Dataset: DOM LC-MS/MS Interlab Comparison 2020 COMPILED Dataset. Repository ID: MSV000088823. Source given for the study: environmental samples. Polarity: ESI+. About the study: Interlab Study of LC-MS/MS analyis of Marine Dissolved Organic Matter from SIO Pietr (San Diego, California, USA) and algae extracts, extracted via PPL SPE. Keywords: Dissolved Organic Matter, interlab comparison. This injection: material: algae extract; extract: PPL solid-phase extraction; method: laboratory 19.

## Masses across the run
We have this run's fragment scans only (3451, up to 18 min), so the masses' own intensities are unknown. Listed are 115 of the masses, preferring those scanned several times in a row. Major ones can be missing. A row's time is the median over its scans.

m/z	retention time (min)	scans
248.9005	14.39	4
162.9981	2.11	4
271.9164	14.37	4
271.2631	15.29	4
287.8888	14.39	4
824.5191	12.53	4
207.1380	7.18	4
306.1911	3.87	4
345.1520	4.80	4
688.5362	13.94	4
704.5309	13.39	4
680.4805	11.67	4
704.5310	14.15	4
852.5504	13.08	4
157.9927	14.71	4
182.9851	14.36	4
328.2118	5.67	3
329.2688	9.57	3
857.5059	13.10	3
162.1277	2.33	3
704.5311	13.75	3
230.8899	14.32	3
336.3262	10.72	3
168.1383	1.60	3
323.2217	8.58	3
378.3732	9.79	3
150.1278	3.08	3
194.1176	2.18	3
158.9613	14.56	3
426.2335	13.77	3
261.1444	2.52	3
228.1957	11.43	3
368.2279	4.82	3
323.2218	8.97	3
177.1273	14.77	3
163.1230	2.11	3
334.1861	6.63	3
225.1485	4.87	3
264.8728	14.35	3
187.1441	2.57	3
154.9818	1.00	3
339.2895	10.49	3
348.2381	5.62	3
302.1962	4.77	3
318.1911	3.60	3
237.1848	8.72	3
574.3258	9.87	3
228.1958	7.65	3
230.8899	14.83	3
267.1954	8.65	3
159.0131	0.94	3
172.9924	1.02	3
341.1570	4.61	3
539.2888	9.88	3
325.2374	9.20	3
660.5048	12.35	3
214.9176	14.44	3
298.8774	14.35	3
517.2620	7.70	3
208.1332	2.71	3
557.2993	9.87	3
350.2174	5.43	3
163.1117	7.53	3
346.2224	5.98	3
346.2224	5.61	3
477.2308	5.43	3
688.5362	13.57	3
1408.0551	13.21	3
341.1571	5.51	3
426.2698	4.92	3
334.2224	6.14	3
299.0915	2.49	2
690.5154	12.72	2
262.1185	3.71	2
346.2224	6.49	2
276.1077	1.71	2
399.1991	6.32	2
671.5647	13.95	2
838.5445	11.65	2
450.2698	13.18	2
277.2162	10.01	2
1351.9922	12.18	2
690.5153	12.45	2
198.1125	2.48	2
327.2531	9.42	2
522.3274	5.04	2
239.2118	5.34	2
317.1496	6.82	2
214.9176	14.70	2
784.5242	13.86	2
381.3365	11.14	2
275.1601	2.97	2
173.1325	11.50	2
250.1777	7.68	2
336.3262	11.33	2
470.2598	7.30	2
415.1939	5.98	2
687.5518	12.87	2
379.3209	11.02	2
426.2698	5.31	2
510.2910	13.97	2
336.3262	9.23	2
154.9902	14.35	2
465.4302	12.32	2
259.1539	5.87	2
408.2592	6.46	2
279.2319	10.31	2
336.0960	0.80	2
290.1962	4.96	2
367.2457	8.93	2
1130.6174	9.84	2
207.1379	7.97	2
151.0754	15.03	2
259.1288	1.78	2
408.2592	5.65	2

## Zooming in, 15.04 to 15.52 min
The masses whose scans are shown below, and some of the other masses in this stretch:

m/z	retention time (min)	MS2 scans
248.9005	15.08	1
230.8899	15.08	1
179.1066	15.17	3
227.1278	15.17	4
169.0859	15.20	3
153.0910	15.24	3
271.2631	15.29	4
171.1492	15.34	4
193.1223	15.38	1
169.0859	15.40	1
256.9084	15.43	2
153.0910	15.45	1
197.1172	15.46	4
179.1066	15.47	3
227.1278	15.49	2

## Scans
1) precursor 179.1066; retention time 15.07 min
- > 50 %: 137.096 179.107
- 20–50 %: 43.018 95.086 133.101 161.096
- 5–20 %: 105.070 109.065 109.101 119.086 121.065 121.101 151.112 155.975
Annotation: Composition C11H15O2+; not identified further. Estimated probability 1.00. Class: Organooxygen compounds.
Peak assignments: 179.107 = C11H15O2+ precursor; 161.096 = C11H13O+ (H2O lost); 151.112 = C10H15O+ (CO lost); 133.101 = C10H13+ (CH2O2 lost); 121.065 = C8H9O+ (C3H6O lost); 119.086 = C9H11+ (C2H4O2 lost); 109.101 = C8H13+ (C3H2O2 lost); 109.065 = C7H9O+ (C4H6O lost); 105.070 = C8H9+ (C3H6O2 lost); 95.086 = C7H11+ (C4H4O2 lost); 43.018 = C2H3O+

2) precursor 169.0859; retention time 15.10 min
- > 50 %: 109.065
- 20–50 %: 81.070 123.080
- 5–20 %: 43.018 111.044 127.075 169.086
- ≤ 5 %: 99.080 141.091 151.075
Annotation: Composition C9H13O3+; not identified further. Estimated probability 1.00.
Peak assignments: 169.086 = C9H13O3+ precursor; 141.091 = C8H13O2+ (CO lost); 127.075 = C7H11O2+ (C2H2O lost); 111.044 = C6H7O2+ (C3H6O lost); 109.065 = C7H9O+ (C2H4O2 lost); 81.070 = C6H9+ (C3H4O3 lost); 43.018 = C2H3O+

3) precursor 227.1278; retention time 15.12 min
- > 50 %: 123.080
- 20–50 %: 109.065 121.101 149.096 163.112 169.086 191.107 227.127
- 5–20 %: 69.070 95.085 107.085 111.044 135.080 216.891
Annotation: C12H19O4+; most likely C12H18O4 as [M+H]+. No structure assigned. Estimated probability 0.83.
Peak assignments: 227.127 = C12H19O4+ precursor; 191.107 = C12H15O2+ (2 H2O lost); 169.086 = C9H13O3+ (C3H6O lost); 163.112 = C11H15O+ (CH2O2 + H2O lost); 149.096 = C10H13O+ (C2H6O3 lost); 135.080 = C9H11O+ (C3H8O3 lost); 111.044 = C6H7O2+; 109.065 = C7H9O+; 107.085 = C8H11+; 95.085 = C7H11+; 69.070 = C5H9+

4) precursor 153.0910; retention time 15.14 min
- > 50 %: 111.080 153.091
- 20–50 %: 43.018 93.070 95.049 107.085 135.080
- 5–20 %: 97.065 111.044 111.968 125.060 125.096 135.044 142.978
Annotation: Composition C9H13O2+; not identified further. Estimated probability 0.99.
Peak assignments: 153.091 = C9H13O2+ precursor; 135.080 = C9H11O+ (H2O lost); 125.060 = C7H9O2+ (C2H4 lost); 111.080 = C7H11O+ (C2H2O lost); 111.044 = C6H7O2+ (C3H6 lost); 107.085 = C8H11+ (CH2O2 lost); 97.065 = C6H9O+ (C3H4O lost); 95.049 = C6H7O+ (C3H6O lost); 93.070 = C7H9+ (C2H4O2 lost); 43.018 = C2H3O+

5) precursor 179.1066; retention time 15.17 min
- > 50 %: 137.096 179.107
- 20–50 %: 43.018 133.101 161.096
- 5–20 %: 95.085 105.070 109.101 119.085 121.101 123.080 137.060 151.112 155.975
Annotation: Composition C11H15O2+; not identified further. Estimated probability 1.00.
Peak assignments: 179.107 = C11H15O2+ precursor; 161.096 = C11H13O+ (H2O lost); 151.112 = C10H15O+ (CO lost); 137.060 = C8H9O2+ (C3H6 lost); 133.101 = C10H13+ (CH2O2 lost); 119.085 = C9H11+ (C2H4O2 lost); 109.101 = C8H13+ (C3H2O2 lost); 105.070 = C8H9+ (C3H6O2 lost); 95.085 = C7H11+ (C4H4O2 lost); 43.018 = C2H3O+

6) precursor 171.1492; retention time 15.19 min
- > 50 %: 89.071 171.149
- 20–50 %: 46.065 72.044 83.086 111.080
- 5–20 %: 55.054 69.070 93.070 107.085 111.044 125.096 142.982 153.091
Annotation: C9H19N2O+; most likely C9H18N2O as [M+H]+. No structure assigned. Estimated probability 0.98.
Candidates for C9H18N2O [M+H]+, with the chance of each: 3-Cyclohexyl-1,1-dimethylurea, CN(C)C(=O)NC1CCCCC1, p=23%; not listed, p=77%
Peak assignments: 171.149 = C9H19N2O+ precursor; 111.080 = C7H11O+ (C2H8N2 lost); 107.085 = C8H11+; 93.070 = C7H9+; 89.071 = C3H9N2O+ (C6H10 lost); 83.086 = C6H11+ (C3H8N2O lost); 72.044 = C3H6NO+ (C6H13N lost); 69.070 = C5H9+; 55.054 = C4H7+; 46.065 = C2H8N+

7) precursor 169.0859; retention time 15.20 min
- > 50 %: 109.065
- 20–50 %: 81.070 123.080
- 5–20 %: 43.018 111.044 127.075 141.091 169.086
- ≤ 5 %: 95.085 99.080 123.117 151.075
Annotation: Composition C9H13O3+; not identified further. Estimated probability 1.00.
Peak assignments: 169.086 = C9H13O3+ precursor; 141.091 = C8H13O2+ (CO lost); 127.075 = C7H11O2+ (C2H2O lost); 111.044 = C6H7O2+ (C3H6O lost); 109.065 = C7H9O+ (C2H4O2 lost); 81.070 = C6H9+ (C3H4O3 lost); 43.018 = C2H3O+

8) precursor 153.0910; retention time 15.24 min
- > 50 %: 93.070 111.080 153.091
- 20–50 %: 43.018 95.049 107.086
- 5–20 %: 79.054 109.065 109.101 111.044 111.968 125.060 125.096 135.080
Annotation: Composition C9H13O2+; not identified further. Estimated probability 0.99.
Peak assignments: 153.091 = C9H13O2+ precursor; 135.080 = C9H11O+ (H2O lost); 125.060 = C7H9O2+ (C2H4 lost); 111.080 = C7H11O+ (C2H2O lost); 111.044 = C6H7O2+ (C3H6 lost); 109.101 = C8H13+ (CO2 lost); 109.065 = C7H9O+ (C2H4O lost); 107.086 = C8H11+ (CH2O2 lost); 95.049 = C6H7O+ (C3H6O lost); 93.070 = C7H9+ (C2H4O2 lost); 79.054 = C6H7+ (C3H6O2 lost); 43.018 = C2H3O+

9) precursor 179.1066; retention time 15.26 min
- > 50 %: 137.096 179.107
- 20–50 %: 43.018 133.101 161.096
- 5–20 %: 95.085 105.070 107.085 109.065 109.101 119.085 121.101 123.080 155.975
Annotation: Composition C11H15O2+; not identified further. Estimated probability 1.00. Class: Organooxygen compounds.
Peak assignments: 179.107 = C11H15O2+ precursor; 161.096 = C11H13O+ (H2O lost); 133.101 = C10H13+ (CH2O2 lost); 119.085 = C9H11+ (C2H4O2 lost); 109.101 = C8H13+ (C3H2O2 lost); 109.065 = C7H9O+ (C4H6O lost); 107.085 = C8H11+ (C3H4O2 lost); 105.070 = C8H9+ (C3H6O2 lost); 95.085 = C7H11+ (C4H4O2 lost); 43.018 = C2H3O+

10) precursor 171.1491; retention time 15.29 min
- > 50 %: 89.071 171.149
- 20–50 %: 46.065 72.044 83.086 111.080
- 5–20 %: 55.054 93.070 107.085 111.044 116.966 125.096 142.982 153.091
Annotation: C9H19N2O+; most likely C9H18N2O as [M+H]+. No structure assigned. Estimated probability 0.98.
Candidates for C9H18N2O [M+H]+, with the chance of each: 3-Cyclohexyl-1,1-dimethylurea, CN(C)C(=O)NC1CCCCC1, p=23%; not listed, p=77%
Peak assignments: 171.149 = C9H19N2O+ precursor; 111.080 = C7H11O+ (C2H8N2 lost); 107.085 = C8H11+; 93.070 = C7H9+; 89.071 = C3H9N2O+ (C6H10 lost); 83.086 = C6H11+ (C3H8N2O lost); 72.044 = C3H6NO+ (C6H13N lost); 55.054 = C4H7+; 46.065 = C2H8N+

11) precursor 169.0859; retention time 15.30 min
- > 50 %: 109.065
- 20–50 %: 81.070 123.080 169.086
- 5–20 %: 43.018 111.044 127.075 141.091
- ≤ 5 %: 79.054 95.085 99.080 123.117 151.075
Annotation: Composition C9H13O3+; not identified further. Estimated probability 1.00.
Peak assignments: 169.086 = C9H13O3+ precursor; 141.091 = C8H13O2+ (CO lost); 127.075 = C7H11O2+ (C2H2O lost); 111.044 = C6H7O2+ (C3H6O lost); 109.065 = C7H9O+ (C2H4O2 lost); 81.070 = C6H9+ (C3H4O3 lost); 43.018 = C2H3O+

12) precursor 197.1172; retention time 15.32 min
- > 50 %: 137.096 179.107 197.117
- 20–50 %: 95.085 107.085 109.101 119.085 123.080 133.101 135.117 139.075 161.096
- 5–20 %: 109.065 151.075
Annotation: C11H17O3+; most likely C11H16O3 as [M+H]+. No structure assigned. Estimated probability 0.76.
Candidates for C11H16O3 [M+H]+, with the chance of each: Loliolide, CC1(C)CC(O)CC2(C)OC(=O)C=C12, p=17%; not listed, p=83%
Peak assignments: 197.117 = C11H17O3+ precursor; 179.107 = C11H15O2+ (H2O lost); 161.096 = C11H13O+ (2 H2O lost); 151.075 = C9H11O2+ (C2H6O lost); 139.075 = C8H11O2+ (C3H6O lost); 135.117 = C10H15+ (CH2O3 lost); 133.101 = C10H13+ (CH2O2 + H2O lost); 119.085 = C9H11+ (C2H6O3 lost); 109.101 = C8H13+ (C3H4O3 lost); 109.065 = C7H9O+ (C4H8O2 lost); 107.085 = C8H11+ (C3H6O3 lost); 95.085 = C7H11+

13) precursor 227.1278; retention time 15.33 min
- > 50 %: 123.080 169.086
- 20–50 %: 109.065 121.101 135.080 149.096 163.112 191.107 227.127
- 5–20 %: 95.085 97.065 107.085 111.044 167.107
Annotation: C12H19O4+; most likely C12H18O4 as [M+H]+. No structure assigned. Estimated probability 0.74.
Peak assignments: 227.127 = C12H19O4+ precursor; 191.107 = C12H15O2+ (2 H2O lost); 169.086 = C9H13O3+ (C3H6O lost); 167.107 = C10H15O2+ (C2H4O2 lost); 163.112 = C11H15O+ (CH2O2 + H2O lost); 149.096 = C10H13O+ (C2H6O3 lost); 135.080 = C9H11O+ (C3H8O3 lost); 111.044 = C6H7O2+; 109.065 = C7H9O+; 107.085 = C8H11+; 97.065 = C6H9O+; 95.085 = C7H11+

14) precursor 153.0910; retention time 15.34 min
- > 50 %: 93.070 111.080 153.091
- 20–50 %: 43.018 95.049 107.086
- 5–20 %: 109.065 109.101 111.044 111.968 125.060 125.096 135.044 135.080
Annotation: Composition C9H13O2+; not identified further. Estimated probability 0.99.
Peak assignments: 153.091 = C9H13O2+ precursor; 135.080 = C9H11O+ (H2O lost); 125.060 = C7H9O2+ (C2H4 lost); 111.080 = C7H11O+ (C2H2O lost); 111.044 = C6H7O2+ (C3H6 lost); 109.101 = C8H13+ (CO2 lost); 109.065 = C7H9O+ (C2H4O lost); 107.086 = C8H11+ (CH2O2 lost); 95.049 = C6H7O+ (C3H6O lost); 93.070 = C7H9+ (C2H4O2 lost); 43.018 = C2H3O+

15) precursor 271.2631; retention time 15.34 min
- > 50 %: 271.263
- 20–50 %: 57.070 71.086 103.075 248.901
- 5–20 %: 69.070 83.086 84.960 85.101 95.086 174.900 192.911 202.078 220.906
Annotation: Composition C17H35O2+; not identified further. Estimated probability 0.98.
Peak assignments: 271.263 = C17H35O2+ precursor; 103.075 = C5H11O2+; 95.086 = C7H11+; 85.101 = C6H13+; 83.086 = C6H11+; 71.086 = C5H11+; 69.070 = C5H9+; 57.070 = C4H9+

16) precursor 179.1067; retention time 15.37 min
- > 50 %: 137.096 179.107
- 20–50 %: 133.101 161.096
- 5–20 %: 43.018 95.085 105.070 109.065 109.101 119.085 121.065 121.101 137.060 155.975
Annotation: Composition C11H15O2+; not identified further. Estimated probability 1.00. Class: Organooxygen compounds.
Peak assignments: 179.107 = C11H15O2+ precursor; 161.096 = C11H13O+ (H2O lost); 137.060 = C8H9O2+ (C3H6 lost); 133.101 = C10H13+ (CH2O2 lost); 121.065 = C8H9O+ (C3H6O lost); 119.085 = C9H11+ (C2H4O2 lost); 109.101 = C8H13+ (C3H2O2 lost); 109.065 = C7H9O+ (C4H6O lost); 105.070 = C8H9+ (C3H6O2 lost); 95.085 = C7H11+ (C4H4O2 lost); 43.018 = C2H3O+

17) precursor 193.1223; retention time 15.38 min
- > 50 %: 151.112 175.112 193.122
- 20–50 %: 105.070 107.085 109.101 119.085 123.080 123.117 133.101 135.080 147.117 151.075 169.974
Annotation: Composition C12H17O2+; not identified further. Estimated probability 1.00.
Peak assignments: 193.122 = C12H17O2+ precursor; 175.112 = C12H15O+ (H2O lost); 151.112 = C10H15O+ (C2H2O lost); 151.075 = C9H11O2+ (C3H6 lost); 147.117 = C11H15+ (CH2O2 lost); 135.080 = C9H11O+ (C3H6O lost); 133.101 = C10H13+ (C2H4O2 lost); 119.085 = C9H11+ (C3H6O2 lost); 109.101 = C8H13+ (C4H4O2 lost); 107.085 = C8H11+ (C4H6O2 lost); 105.070 = C8H9+ (C4H8O2 lost)

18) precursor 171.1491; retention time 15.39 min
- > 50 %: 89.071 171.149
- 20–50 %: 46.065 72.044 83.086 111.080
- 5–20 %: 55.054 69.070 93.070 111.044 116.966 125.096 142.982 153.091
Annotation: C9H19N2O+; most likely C9H18N2O as [M+H]+. No structure assigned. Estimated probability 0.98.
Candidates for C9H18N2O [M+H]+, with the chance of each: 3-Cyclohexyl-1,1-dimethylurea, CN(C)C(=O)NC1CCCCC1, p=23%; not listed, p=77%
Peak assignments: 171.149 = C9H19N2O+ precursor; 111.080 = C7H11O+ (C2H8N2 lost); 93.070 = C7H9+; 89.071 = C3H9N2O+ (C6H10 lost); 83.086 = C6H11+ (C3H8N2O lost); 72.044 = C3H6NO+ (C6H13N lost); 69.070 = C5H9+; 55.054 = C4H7+; 46.065 = C2H8N+

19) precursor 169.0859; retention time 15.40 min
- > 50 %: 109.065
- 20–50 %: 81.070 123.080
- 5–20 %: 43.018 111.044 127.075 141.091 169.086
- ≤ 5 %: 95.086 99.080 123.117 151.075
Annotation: Composition C9H13O3+; not identified further. Estimated probability 1.00.
Peak assignments: 169.086 = C9H13O3+ precursor; 151.075 = C9H11O2+ (H2O lost); 141.091 = C8H13O2+ (CO lost); 127.075 = C7H11O2+ (C2H2O lost); 111.044 = C6H7O2+ (C3H6O lost); 109.065 = C7H9O+ (C2H4O2 lost); 81.070 = C6H9+ (C3H4O3 lost); 43.018 = C2H3O+

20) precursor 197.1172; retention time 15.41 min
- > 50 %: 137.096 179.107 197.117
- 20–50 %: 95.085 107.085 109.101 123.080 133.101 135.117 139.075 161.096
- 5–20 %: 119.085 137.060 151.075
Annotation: C11H17O3+; most likely C11H16O3 as [M+H]+. No structure assigned. Estimated probability 0.77.
Candidates for C11H16O3 [M+H]+, with the chance of each: Loliolide, CC1(C)CC(O)CC2(C)OC(=O)C=C12, p=17%; not listed, p=83%
Peak assignments: 197.117 = C11H17O3+ precursor; 179.107 = C11H15O2+ (H2O lost); 161.096 = C11H13O+ (2 H2O lost); 151.075 = C9H11O2+ (C2H6O lost); 139.075 = C8H11O2+ (C3H6O lost); 137.060 = C8H9O2+ (C3H8O lost); 135.117 = C10H15+ (CH2O3 lost); 133.101 = C10H13+ (CH2O2 + H2O lost); 119.085 = C9H11+ (C2H6O3 lost); 109.101 = C8H13+ (C3H4O3 lost); 107.085 = C8H11+ (C3H6O3 lost); 95.085 = C7H11+

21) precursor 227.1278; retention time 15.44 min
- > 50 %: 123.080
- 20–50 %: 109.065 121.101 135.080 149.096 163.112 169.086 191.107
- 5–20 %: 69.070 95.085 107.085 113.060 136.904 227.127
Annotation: C12H19O4+; most likely C12H18O4 as [M+H]+. No structure assigned. Estimated probability 0.83.
Peak assignments: 227.127 = C12H19O4+ precursor; 191.107 = C12H15O2+ (2 H2O lost); 169.086 = C9H13O3+ (C3H6O lost); 163.112 = C11H15O+ (CH2O2 + H2O lost); 149.096 = C10H13O+ (C2H6O3 lost); 135.080 = C9H11O+ (C3H8O3 lost); 113.060 = C6H9O2+; 109.065 = C7H9O+; 107.085 = C8H11+; 95.085 = C7H11+; 69.070 = C5H9+

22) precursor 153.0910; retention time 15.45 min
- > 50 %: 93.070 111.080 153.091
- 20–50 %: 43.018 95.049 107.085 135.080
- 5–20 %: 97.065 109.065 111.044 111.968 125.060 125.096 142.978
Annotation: Composition C9H13O2+; not identified further. Estimated probability 0.99.
Peak assignments: 153.091 = C9H13O2+ precursor; 135.080 = C9H11O+ (H2O lost); 125.060 = C7H9O2+ (C2H4 lost); 111.080 = C7H11O+ (C2H2O lost); 111.044 = C6H7O2+ (C3H6 lost); 109.065 = C7H9O+ (C2H4O lost); 107.085 = C8H11+ (CH2O2 lost); 97.065 = C6H9O+ (C3H4O lost); 95.049 = C6H7O+ (C3H6O lost); 93.070 = C7H9+ (C2H4O2 lost); 43.018 = C2H3O+

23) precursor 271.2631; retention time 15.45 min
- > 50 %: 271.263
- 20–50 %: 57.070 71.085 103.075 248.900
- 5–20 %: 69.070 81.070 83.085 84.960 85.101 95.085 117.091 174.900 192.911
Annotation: Composition C17H35O2+; not identified further. Estimated probability 0.99.
Peak assignments: 271.263 = C17H35O2+ precursor; 117.091 = C6H13O2+; 103.075 = C5H11O2+; 95.085 = C7H11+; 85.101 = C6H13+; 83.085 = C6H11+; 81.070 = C6H9+; 71.085 = C5H11+; 69.070 = C5H9+; 57.070 = C4H9+

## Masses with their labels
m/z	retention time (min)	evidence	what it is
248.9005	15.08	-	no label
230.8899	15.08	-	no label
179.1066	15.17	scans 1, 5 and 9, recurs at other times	C11H15O2+ (perhaps background, or a peak's tail)
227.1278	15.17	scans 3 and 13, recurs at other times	probably C12H18O4 [M+H]+ (perhaps background, or a peak's tail)
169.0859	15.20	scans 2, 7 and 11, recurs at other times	C9H13O3+ (perhaps background, or a peak's tail)
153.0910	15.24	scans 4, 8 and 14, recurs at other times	C9H13O2+ (perhaps background, or a peak's tail)
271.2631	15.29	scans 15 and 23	C17H35O2+
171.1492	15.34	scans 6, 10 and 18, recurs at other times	probably C9H18N2O [M+H]+ (perhaps background, or a peak's tail)
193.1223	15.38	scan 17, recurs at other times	C12H17O2+ (perhaps background, or a peak's tail)
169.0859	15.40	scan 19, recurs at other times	C9H13O3+ (perhaps background, or a peak's tail)
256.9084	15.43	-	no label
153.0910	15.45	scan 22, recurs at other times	C9H13O2+ (perhaps background, or a peak's tail)
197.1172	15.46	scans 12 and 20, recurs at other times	probably C11H16O3 [M+H]+ (perhaps background, or a peak's tail)
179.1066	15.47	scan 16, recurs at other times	C11H15O2+ (perhaps background, or a peak's tail)
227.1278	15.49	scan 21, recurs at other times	probably C12H18O4 [M+H]+ (perhaps background, or a peak's tail)